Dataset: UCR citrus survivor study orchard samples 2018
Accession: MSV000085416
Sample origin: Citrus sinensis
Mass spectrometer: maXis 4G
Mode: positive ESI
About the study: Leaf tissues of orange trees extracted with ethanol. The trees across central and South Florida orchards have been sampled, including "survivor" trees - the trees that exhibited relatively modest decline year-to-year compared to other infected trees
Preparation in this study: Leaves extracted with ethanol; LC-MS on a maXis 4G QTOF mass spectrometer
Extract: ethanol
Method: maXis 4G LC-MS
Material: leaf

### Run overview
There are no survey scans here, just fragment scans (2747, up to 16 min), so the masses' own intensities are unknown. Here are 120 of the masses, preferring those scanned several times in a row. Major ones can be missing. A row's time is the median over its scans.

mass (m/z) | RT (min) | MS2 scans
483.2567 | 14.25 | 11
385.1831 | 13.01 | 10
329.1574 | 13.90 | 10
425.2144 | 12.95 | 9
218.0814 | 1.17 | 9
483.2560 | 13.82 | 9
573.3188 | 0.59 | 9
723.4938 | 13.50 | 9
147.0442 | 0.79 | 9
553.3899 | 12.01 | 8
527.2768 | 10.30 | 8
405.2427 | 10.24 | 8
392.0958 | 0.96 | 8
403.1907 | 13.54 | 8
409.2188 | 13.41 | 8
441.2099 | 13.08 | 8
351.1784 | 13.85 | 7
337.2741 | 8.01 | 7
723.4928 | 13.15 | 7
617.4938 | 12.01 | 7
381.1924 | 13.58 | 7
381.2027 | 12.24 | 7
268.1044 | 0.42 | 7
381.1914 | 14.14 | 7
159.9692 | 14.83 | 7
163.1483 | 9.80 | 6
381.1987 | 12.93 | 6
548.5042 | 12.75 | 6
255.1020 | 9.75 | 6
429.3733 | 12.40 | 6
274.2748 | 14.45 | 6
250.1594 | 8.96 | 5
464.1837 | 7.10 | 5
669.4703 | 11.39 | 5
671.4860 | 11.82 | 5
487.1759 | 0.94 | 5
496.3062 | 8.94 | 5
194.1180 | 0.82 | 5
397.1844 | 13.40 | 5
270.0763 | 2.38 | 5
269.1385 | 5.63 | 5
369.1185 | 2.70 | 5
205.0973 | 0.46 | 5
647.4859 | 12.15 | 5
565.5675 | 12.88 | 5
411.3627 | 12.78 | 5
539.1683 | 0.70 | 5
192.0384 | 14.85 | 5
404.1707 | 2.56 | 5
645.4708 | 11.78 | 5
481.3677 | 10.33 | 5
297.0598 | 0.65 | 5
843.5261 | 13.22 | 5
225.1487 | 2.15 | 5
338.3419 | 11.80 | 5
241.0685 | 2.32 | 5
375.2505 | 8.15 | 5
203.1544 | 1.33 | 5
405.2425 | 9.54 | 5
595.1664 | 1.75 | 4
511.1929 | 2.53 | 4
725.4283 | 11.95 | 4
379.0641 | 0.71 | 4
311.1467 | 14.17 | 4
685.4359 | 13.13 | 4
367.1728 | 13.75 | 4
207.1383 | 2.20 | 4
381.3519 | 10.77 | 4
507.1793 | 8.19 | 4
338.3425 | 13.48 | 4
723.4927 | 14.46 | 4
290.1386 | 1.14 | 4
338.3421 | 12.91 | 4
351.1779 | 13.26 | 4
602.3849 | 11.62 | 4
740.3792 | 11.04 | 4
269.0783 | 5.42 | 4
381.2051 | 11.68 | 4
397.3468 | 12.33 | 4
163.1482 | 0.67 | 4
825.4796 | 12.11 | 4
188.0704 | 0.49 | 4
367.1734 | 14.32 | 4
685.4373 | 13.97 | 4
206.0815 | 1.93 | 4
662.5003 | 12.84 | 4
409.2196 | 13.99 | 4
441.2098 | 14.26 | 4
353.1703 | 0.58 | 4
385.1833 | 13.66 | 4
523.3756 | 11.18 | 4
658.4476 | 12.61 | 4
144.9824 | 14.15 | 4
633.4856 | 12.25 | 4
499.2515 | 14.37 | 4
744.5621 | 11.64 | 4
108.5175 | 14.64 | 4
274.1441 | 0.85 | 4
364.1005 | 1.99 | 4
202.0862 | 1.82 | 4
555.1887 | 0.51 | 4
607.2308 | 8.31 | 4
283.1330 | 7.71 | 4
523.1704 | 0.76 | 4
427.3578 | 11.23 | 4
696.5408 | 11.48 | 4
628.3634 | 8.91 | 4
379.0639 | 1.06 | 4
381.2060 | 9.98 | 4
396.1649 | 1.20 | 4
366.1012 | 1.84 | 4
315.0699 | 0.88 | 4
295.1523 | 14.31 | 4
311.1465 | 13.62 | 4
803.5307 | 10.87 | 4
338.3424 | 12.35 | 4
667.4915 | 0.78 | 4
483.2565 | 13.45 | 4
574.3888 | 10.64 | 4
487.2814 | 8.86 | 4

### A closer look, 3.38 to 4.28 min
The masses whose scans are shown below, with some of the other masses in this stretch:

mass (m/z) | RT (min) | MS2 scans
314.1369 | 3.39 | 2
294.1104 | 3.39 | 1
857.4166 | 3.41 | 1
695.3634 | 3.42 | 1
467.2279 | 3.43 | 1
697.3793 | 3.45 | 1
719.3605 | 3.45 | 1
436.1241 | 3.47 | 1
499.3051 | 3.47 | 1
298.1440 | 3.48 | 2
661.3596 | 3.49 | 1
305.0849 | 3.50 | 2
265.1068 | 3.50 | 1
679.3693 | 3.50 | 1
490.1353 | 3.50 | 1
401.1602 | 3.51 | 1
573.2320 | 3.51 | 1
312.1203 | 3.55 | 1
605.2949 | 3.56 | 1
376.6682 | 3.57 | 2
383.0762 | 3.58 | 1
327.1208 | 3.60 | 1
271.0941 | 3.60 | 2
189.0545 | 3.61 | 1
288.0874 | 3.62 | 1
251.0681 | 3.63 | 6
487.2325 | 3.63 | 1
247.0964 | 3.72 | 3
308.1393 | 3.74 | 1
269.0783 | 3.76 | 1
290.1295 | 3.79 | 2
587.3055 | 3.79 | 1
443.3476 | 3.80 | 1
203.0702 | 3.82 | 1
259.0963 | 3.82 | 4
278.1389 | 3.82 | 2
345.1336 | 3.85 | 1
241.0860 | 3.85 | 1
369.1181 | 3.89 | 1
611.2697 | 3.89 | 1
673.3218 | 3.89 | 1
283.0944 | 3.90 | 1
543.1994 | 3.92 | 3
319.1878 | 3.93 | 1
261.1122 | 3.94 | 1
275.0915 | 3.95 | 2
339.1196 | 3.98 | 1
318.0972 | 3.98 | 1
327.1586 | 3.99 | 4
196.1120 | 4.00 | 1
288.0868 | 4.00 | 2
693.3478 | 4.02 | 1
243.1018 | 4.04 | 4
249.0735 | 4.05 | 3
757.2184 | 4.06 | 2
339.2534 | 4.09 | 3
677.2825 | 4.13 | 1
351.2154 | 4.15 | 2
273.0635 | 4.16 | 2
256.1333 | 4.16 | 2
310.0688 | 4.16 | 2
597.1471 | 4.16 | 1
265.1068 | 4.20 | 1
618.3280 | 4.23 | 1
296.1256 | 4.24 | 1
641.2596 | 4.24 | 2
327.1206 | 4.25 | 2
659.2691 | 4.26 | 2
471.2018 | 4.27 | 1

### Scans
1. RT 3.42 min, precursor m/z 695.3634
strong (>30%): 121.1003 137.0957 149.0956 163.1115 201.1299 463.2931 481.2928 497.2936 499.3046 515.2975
Composition C36H55O13+; not identified further.
Ranked candidates for C36H54O13 [M+H]+:
- cucurbitacin K 2-O-glucopyranoside, CC1(C)C(=O)C(OC2OC(CO)C(O)C(O)C2O)=CC2C1=CCC1C2(C)C(=O)CC2(C)C(C(C)(O)C(=O)CC(O)C(C)(C)O)C(O)CC12C: 10%
- something else: 90%
Peaks:
- 121.1003: C9H13+
- 137.0957: C9H13O+
- 149.0956: C10H13O+
- 163.1115: C11H15O+
- 481.2928: C30H41O5+
- 497.2936: C23H45O11+
- 499.3046: C30H43O6+
- 515.2975: C30H43O7+

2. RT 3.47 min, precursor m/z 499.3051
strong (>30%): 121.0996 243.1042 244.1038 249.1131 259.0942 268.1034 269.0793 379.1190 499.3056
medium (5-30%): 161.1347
Best ion formula, uncertain: C30H43O6+. This scan alone may not settle the call. Some main peaks are unassigned, so the spectrum may be mixed.

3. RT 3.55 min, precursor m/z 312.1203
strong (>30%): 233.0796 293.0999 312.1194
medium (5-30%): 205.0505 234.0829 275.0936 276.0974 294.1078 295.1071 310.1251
Composition C16H19NNaO4+; not identified further. This ion alone may not settle the call.

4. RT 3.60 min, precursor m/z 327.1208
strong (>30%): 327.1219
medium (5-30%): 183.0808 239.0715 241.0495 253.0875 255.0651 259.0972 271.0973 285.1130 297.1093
Reads as metal adduct ion.

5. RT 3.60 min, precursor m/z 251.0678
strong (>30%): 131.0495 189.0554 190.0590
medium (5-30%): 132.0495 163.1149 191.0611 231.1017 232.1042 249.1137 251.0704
Composition C14H12NaO3+; not identified further. This ion alone may not settle the call.

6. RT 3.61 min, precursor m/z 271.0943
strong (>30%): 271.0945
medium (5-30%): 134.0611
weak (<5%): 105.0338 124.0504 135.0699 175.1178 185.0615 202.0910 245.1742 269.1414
Composition C14H16NaO4+; not identified further. This ion alone may not settle the call.

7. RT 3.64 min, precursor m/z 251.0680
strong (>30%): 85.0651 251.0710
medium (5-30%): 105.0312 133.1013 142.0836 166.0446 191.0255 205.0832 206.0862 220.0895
Fragments with one fitting formula: 85.0651 C5H9O+.

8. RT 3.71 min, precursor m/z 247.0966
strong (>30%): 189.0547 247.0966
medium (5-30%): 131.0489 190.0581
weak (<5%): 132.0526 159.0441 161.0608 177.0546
[M+H]+ of C14H14O4; a weak lead is 7-methoxy-8-(3-oxobutyl)chromen-2-one, COc1ccc2ccc(=O)oc2c1CCC(C)=O or something close to it. Class: Coumarins and derivatives.
Ranked candidates for C14H14O4 [M+H]+:
- 7-methoxy-8-(3-oxobutyl)chromen-2-one, COc1ccc2ccc(=O)oc2c1CCC(C)=O: 42%
- something else: 58%
Peaks:
- 131.0489: C9H7O+
- 189.0547: C11H9O3+ (loss of C3H6O)
- 247.0966: precursor

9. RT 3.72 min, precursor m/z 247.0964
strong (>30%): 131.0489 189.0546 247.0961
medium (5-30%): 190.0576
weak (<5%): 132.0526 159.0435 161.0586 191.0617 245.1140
[M+H]+ of C14H14O4; a weak lead is 7-methoxy-8-(3-oxobutyl)chromen-2-one, COc1ccc2ccc(=O)oc2c1CCC(C)=O or something close to it. Class: Coumarins and derivatives.
Ranked candidates for C14H14O4 [M+H]+:
- 7-methoxy-8-(3-oxobutyl)chromen-2-one, COc1ccc2ccc(=O)oc2c1CCC(C)=O: 42%
- something else: 58%
Peaks:
- 131.0489: C9H7O+
- 159.0435: C10H7O2+ (loss of C4H8O2)
- 189.0546: C11H9O3+ (loss of C3H6O)
- 247.0961: precursor

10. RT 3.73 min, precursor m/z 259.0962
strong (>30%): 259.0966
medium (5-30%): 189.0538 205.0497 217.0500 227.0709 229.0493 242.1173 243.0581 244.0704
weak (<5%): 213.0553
Ion C15H15O4+, likely [M+H]+ of C15H14O4; structure open.
Ranked candidates for C15H14O4 [M+H]+:
- Xanthoxyletin, COc1c2c(cc3oc(=O)ccc13)OC(C)(C)C=C2: 24%
- 5-Methoxyseselin, COc1cc2c(c3oc(=O)ccc13)C=CC(C)(C)O2: 7%
- something else: 69%
Peaks:
- 189.0538: C11H9O3+ (loss of C4H6O)
- 205.0497: C11H9O4+ (loss of C4H6)
- 213.0553: C13H9O3+ (loss of C2H6O)
- 217.0500: C12H9O4+ (loss of C3H6)
- 227.0709: C14H11O3+ (loss of CH4O)
- 229.0493: C13H9O4+ (loss of C2H6)
- 259.0966: precursor

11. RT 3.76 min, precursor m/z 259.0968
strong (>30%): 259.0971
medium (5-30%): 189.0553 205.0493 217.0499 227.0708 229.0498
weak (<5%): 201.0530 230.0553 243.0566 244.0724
Ion C15H15O4+, likely [M+H]+ of C15H14O4; structure open.
Ranked candidates for C15H14O4 [M+H]+:
- Xanthoxyletin, COc1c2c(cc3oc(=O)ccc13)OC(C)(C)C=C2: 24%
- 5-Methoxyseselin, COc1cc2c(c3oc(=O)ccc13)C=CC(C)(C)O2: 7%
- something else: 69%
Peaks:
- 189.0553: C11H9O3+ (loss of C4H6O)
- 205.0493: C11H9O4+ (loss of C4H6)
- 217.0499: C12H9O4+ (loss of C3H6)
- 227.0708: C14H11O3+ (loss of CH4O)
- 229.0498: C13H9O4+ (loss of C2H6)
- 244.0724: C14H12O4+•
- 259.0971: precursor

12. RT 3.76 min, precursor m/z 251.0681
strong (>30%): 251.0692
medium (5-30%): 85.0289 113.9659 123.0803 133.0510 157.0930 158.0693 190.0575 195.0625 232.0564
Fragments with one fitting formula: 85.0289 C4H5O2+.

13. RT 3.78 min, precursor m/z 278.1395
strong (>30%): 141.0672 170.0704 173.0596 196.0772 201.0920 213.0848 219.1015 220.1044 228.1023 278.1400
Composition C15H20NO4+; not identified further. This scan alone may not settle the call. Some main peaks are unassigned, so the spectrum may be mixed.

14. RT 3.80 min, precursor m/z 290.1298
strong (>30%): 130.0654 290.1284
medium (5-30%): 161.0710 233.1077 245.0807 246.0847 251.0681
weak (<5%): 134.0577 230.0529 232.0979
Ion C18H16N3O+, likely [M+H]+ of C18H15N3O; structure open. This scan alone may not settle the call.
Ranked candidates for C18H15N3O [M+H]+:
- 2-(1H-indol-3-ylmethyl)-3-methyl-2,7-naphthyridin-1-one, Cc1cc2ccncc2c(=O)n1Cc1c[nH]c2ccccc12: 10%
- 2-[2-(1H-indol-3-yl)ethyl]-3H-quinazolin-4-one, O=c1[nH]c(CCc2c[nH]c3ccccc23)nc2ccccc12: 4%
- something else: 86%
Peaks:
- 130.0654: C9H8N+
- 161.0710: C9H9N2O+
- 233.1077: C16H13N2+ (loss of C2H3NO)
- 290.1284: precursor

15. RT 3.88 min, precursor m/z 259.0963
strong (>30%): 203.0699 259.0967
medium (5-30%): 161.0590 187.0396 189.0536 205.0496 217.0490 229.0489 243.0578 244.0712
Ion C15H15O4+, likely [M+H]+ of C15H14O4; structure open.
Peaks:
- 161.0590: C10H9O2+ (loss of C5H6O2)
- 187.0396: C11H7O3+ (loss of C4H8O)
- 189.0536: C11H9O3+ (loss of C4H6O)
- 203.0699: C12H11O3+ (loss of C3H4O)
- 205.0496: C11H9O4+ (loss of C4H6)
- 217.0490: C12H9O4+ (loss of C3H6)
- 229.0489: C13H9O4+ (loss of C2H6)
- 259.0967: precursor

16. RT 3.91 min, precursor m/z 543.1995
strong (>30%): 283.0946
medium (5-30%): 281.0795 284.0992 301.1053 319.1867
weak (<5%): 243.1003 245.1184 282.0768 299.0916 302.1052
Composition C30H32NaO8+; not identified further.
Peaks:
- 283.0946: C15H16NaO4+

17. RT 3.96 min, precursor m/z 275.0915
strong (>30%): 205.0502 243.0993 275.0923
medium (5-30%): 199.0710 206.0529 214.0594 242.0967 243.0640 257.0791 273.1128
Composition C15H15O5+; not identified further.

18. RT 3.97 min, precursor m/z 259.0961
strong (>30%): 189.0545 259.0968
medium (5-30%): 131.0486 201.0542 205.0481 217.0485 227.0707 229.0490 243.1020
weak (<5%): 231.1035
Composition C15H15O4+; not identified further.
Peaks:
- 131.0486: C9H7O+
- 189.0545: C11H9O3+ (loss of C4H6O)
- 201.0542: C12H9O3+ (loss of C3H6O)
- 217.0485: C12H9O4+ (loss of C3H6)
- 227.0707: C14H11O3+ (loss of CH4O)
- 229.0490: C13H9O4+ (loss of C2H6)
- 259.0968: precursor

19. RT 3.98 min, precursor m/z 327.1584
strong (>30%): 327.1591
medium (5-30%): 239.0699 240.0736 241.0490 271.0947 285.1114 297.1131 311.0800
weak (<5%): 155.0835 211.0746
Ion C20H23O4+, likely [M+H]+ of C20H22O4; structure open. Class: Coumarins and derivatives. This scan alone may not settle the call.
Ranked candidates for C20H22O4 [M+H]+:
- Dentatin, C=CC(C)(C)c1c2c(c(OC)c3ccc(=O)oc13)C=CC(C)(C)O2: 28%
- C=CC(C)(C)c1c(OC)c2c(c3ccc(=O)oc13)OC(C)(C)C=C2: 15%
- something else: 57%
Peaks:
- 211.0746: C14H11O2+
- 239.0699: C15H11O3+ (loss of C5H12O)
- 241.0490: C14H9O4+ (loss of C6H14)
- 285.1114: C17H17O4+ (loss of C3H6)
- 297.1131: C18H17O4+ (loss of C2H6)
- 327.1591: precursor

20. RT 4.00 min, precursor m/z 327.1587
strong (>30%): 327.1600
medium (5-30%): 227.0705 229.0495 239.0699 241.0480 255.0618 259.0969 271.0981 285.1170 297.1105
Composition C20H23O4+; not identified further. This scan alone may not settle the call.

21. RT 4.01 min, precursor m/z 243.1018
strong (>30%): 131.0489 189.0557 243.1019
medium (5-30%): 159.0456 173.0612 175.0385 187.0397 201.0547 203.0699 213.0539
Composition C15H15O3+; not identified further. This scan alone may not settle the call.
Ranked candidates:
- Auraptenol, C=C(C)C(O)Cc1c(OC)ccc2ccc(=O)oc12 as [M+H-H2O]+: 11%
- Meranzin, COc1ccc2ccc(=O)oc2c1CC(O)C(C)(C)O as [M+H-2H2O]+: 6%
- 8-(2,3-dihydroxypentyl)-7-methoxychromen-2-one, CCC(O)C(O)Cc1c(OC)ccc2ccc(=O)oc12 as [M+H-2H2O]+: 3%
- Micromarin F, COc1ccc2ccc(=O)oc2c1CC=C(C)CO as [M+H-H2O]+: 3%
- something else: 77%
Peaks:
- 131.0489: C9H7O+
- 175.0385: C10H7O3+ (loss of C5H8)
- 187.0397: C11H7O3+ (loss of C4H8)
- 201.0547: C12H9O3+ (loss of C3H6)
- 203.0699: C12H11O3+ (loss of C3H4)
- 213.0539: C13H9O3+ (loss of C2H6)
- 243.1019: precursor

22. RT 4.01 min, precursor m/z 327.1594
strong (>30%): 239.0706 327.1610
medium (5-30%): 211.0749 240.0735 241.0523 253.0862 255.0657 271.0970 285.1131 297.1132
Neutral losses: C3H6 to 285.1131, C4H8 to 271.0970.

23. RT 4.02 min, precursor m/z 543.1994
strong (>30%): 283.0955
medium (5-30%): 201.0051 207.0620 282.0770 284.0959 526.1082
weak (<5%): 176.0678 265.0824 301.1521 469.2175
Best ion formula, uncertain: C30H32NaO8+. This scan alone may not settle the call.
Peaks:
- 207.0620: C9H12NaO4+
- 265.0824: C15H14NaO3+

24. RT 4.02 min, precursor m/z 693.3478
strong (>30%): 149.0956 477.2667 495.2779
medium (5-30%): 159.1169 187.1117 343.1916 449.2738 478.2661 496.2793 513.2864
Best ion formula, uncertain: C36H53O13+.
Peaks:
- 149.0956: C10H13O+
- 159.1169: C12H15+
- 187.1117: C13H15O+
- 343.1916: C21H27O4+
- 449.2738: C22H41O9+
- 477.2667: C23H41O10+
- 495.2779: C23H43O11+
- 513.2864: C30H41O7+

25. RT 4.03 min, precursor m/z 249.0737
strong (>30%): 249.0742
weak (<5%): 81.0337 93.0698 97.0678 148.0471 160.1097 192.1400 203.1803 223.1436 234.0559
Best ion formula, uncertain: C11H14NaO5+. This scan alone may not settle the call.

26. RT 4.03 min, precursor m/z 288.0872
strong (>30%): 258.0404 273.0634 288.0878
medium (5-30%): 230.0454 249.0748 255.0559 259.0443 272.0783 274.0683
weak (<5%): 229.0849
Ion C15H14NO5+, likely [M+H]+ of C15H13NO5; structure open. Class: Quinolines and derivatives.
Ranked candidates for C15H13NO5 [M+H]+:
- Citrusinine II, COc1c(O)cc(O)c2c(=O)c3cccc(O)c3n(C)c12: 24%
- COc1c(O)cc(OC)c2c(=O)c3cccc(O)c3[nH]c12 (in silico): 5%
- something else: 71%
Peaks:
- 229.0849: C14H13O3+ (loss of CHNO2)
- 230.0454: C12H8NO4+ (loss of C3H6O)
- 249.0748: C13H13O5+ (loss of C2HN)
- 258.0404: C13H8NO5+ (loss of C2H6)
- 273.0634: C14H11NO5+•
- 288.0878: precursor

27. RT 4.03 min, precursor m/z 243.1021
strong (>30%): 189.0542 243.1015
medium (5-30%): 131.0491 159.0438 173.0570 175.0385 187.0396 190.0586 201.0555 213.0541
Composition C15H15O3+; not identified further. Class: Coumarins and derivatives.
Peaks:
- 131.0491: C9H7O+
- 159.0438: C10H7O2+ (loss of C5H8O)
- 175.0385: C10H7O3+ (loss of C5H8)
- 187.0396: C11H7O3+ (loss of C4H8)
- 189.0542: C11H9O3+ (loss of C4H6)
- 201.0555: C12H9O3+ (loss of C3H6)
- 213.0541: C13H9O3+ (loss of C2H6)
- 243.1015: precursor

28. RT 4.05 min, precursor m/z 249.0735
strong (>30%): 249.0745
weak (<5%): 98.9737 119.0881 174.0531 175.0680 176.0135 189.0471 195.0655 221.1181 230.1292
Best ion formula, uncertain: C11H14NaO5+. This scan alone may not settle the call.

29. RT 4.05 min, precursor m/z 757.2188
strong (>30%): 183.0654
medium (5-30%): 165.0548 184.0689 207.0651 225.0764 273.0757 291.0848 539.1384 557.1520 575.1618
Best ion formula, uncertain: C33H41O20+.
Peaks:
- 165.0548: C9H9O3+
- 183.0654: C9H11O4+
- 207.0651: C11H11O4+
- 225.0764: C11H13O5+
- 273.0757: C15H13O5+
- 291.0848: C15H15O6+
- 539.1384: C24H27O14+
- 557.1520: C24H29O15+
- 575.1618: C24H31O16+

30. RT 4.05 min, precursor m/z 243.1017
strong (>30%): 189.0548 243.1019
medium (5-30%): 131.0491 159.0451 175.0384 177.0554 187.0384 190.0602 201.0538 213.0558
Composition C15H15O3+; not identified further. Class: Coumarins and derivatives.
Peaks:
- 131.0491: C9H7O+
- 175.0384: C10H7O3+ (loss of C5H8)
- 177.0554: C10H9O3+ (loss of C5H6)
- 187.0384: C11H7O3+ (loss of C4H8)
- 189.0548: C11H9O3+ (loss of C4H6)
- 201.0538: C12H9O3+ (loss of C3H6)
- 243.1019: precursor

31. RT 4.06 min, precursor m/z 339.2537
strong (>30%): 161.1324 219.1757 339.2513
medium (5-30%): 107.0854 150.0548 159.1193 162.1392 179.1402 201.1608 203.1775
Composition C20H35O4+; not identified further.

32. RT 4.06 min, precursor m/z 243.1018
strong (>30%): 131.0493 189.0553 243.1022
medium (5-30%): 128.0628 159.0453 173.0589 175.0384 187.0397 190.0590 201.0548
Composition C15H15O3+; not identified further. Class: Coumarins and derivatives.
Peaks:
- 128.0628: C10H8+•
- 131.0493: C9H7O+
- 173.0589: C11H9O2+ (loss of C4H6O)
- 175.0384: C10H7O3+ (loss of C5H8)
- 187.0397: C11H7O3+ (loss of C4H8)
- 189.0553: C11H9O3+ (loss of C4H6)
- 201.0548: C12H9O3+ (loss of C3H6)
- 243.1022: precursor

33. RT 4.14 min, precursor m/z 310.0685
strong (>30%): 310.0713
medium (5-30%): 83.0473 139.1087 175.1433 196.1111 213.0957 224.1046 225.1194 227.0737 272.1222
No confident match or formula.

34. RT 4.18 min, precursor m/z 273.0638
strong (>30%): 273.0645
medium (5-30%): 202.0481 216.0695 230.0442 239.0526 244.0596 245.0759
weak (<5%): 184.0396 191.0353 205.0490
No confident match or formula.

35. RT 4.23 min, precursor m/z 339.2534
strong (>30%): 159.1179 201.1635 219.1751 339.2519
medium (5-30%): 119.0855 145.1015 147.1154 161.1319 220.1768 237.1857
Ion C20H35O4+, likely [M+H]+ of C20H34O4; structure open.
Peaks:
- 119.0855: C9H11+
- 145.1015: C11H13+
- 161.1319: C12H17+
- 219.1751: C15H23O+
- 237.1857: C15H25O2+
- 339.2519: precursor

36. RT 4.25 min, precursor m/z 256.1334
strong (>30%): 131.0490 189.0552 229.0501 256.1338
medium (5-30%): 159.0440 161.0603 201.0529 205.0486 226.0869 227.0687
Reads as calcium adduct ion (CaC10H22N3O2+).

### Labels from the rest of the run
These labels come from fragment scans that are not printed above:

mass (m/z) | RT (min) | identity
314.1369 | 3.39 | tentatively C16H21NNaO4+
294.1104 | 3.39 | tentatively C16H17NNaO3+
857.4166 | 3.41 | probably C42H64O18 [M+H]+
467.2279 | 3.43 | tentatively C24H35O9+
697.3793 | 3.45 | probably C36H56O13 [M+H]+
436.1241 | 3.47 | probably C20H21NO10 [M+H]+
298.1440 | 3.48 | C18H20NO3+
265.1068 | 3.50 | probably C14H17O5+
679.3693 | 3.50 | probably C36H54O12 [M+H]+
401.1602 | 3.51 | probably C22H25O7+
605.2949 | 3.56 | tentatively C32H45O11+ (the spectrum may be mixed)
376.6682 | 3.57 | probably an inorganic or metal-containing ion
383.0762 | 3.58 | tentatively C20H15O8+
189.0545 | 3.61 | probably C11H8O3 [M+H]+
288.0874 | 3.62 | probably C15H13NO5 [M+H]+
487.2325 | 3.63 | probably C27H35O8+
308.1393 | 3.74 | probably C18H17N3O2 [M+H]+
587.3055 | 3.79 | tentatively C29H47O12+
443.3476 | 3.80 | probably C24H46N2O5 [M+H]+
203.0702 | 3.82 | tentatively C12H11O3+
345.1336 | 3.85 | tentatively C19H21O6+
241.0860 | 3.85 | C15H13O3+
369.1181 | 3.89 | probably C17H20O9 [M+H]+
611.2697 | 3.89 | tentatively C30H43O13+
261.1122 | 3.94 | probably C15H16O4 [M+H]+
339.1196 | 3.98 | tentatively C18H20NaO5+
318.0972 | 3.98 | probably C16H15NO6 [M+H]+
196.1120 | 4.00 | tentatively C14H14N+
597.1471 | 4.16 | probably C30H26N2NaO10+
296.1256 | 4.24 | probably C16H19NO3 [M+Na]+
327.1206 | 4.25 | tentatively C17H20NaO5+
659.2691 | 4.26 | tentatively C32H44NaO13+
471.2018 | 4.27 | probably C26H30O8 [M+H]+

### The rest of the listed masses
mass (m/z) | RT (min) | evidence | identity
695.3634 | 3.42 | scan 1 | C36H55O13+
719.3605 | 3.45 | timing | probably [M+Na]+ of the molecule that gives 697.3793 (C36H56O13)
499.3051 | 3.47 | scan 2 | tentatively C30H43O6+ (the spectrum may be mixed)
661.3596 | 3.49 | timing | probably [M+H-2H2O]+ of the molecule that gives 697.3793 (C36H56O13)
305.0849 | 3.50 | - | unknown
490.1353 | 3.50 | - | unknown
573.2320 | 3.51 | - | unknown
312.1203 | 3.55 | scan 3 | probably C16H19NNaO4+
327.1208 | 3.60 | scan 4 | probably a metal adduct ion
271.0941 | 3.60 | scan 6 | probably C14H16NaO4+
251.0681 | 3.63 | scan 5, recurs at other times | probably C14H12NaO3+ (perhaps background, or a peak's tail)
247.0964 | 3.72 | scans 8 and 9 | tentatively 7-methoxy-8-(3-oxobutyl)chromen-2-one or an isomer, C14H14O4 [M+H]+
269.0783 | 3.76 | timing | probably [M+Na]+ of the molecule that gives 247.0964 (tentatively 7-methoxy-8-(3-oxobutyl)chromen-2-one or an isomer)
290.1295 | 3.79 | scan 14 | probably C18H15N3O [M+H]+
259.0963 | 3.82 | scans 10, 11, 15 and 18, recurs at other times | probably C15H14O4 [M+H]+ (perhaps background, or a peak's tail)
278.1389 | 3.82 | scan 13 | probably C15H20NO4+ (the spectrum may be mixed)
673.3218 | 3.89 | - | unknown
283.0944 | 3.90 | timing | probably [M+Na]+ of the molecule that gives 261.1122 (C15H16O4)
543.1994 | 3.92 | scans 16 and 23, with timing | probably [2M+Na]+ of the molecule that gives 261.1122 (C15H16O4)
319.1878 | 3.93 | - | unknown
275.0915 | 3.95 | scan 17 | probably C15H15O5+
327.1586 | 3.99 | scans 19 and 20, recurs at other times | probably C20H22O4 [M+H]+ (perhaps background, or a peak's tail)
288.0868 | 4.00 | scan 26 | probably C15H13NO5 [M+H]+
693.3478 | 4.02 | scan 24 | tentatively C36H53O13+
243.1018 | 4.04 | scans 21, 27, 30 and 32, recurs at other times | probably C15H15O3+ (perhaps background, or a peak's tail)
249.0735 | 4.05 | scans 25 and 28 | tentatively C11H14NaO5+
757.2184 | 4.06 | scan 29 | tentatively C33H41O20+
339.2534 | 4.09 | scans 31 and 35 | probably C20H34O4 [M+H]+
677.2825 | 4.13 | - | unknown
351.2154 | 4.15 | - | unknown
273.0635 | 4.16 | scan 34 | unknown
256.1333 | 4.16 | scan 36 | probably a calcium adduct ion
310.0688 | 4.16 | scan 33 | unknown
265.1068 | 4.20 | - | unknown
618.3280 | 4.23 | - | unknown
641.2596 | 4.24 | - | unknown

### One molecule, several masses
- At 3.45 min, 3 masses probably come from one molecule, C36H56O13: 697.3793 [M+H]+, 719.3605 [M+Na]+ and 661.3596 [M+H-2H2O]+.
- At 3.72 min, 2 masses probably come from one molecule, tentatively 7-methoxy-8-(3-oxobutyl)chromen-2-one or an isomer (C14H14O4): 247.0964 [M+H]+ and 269.0783 [M+Na]+.
- At 3.94 min, 3 masses probably come from one molecule, C15H16O4: 261.1122 [M+H]+, 283.0944 [M+Na]+ and 543.1994 [2M+Na]+.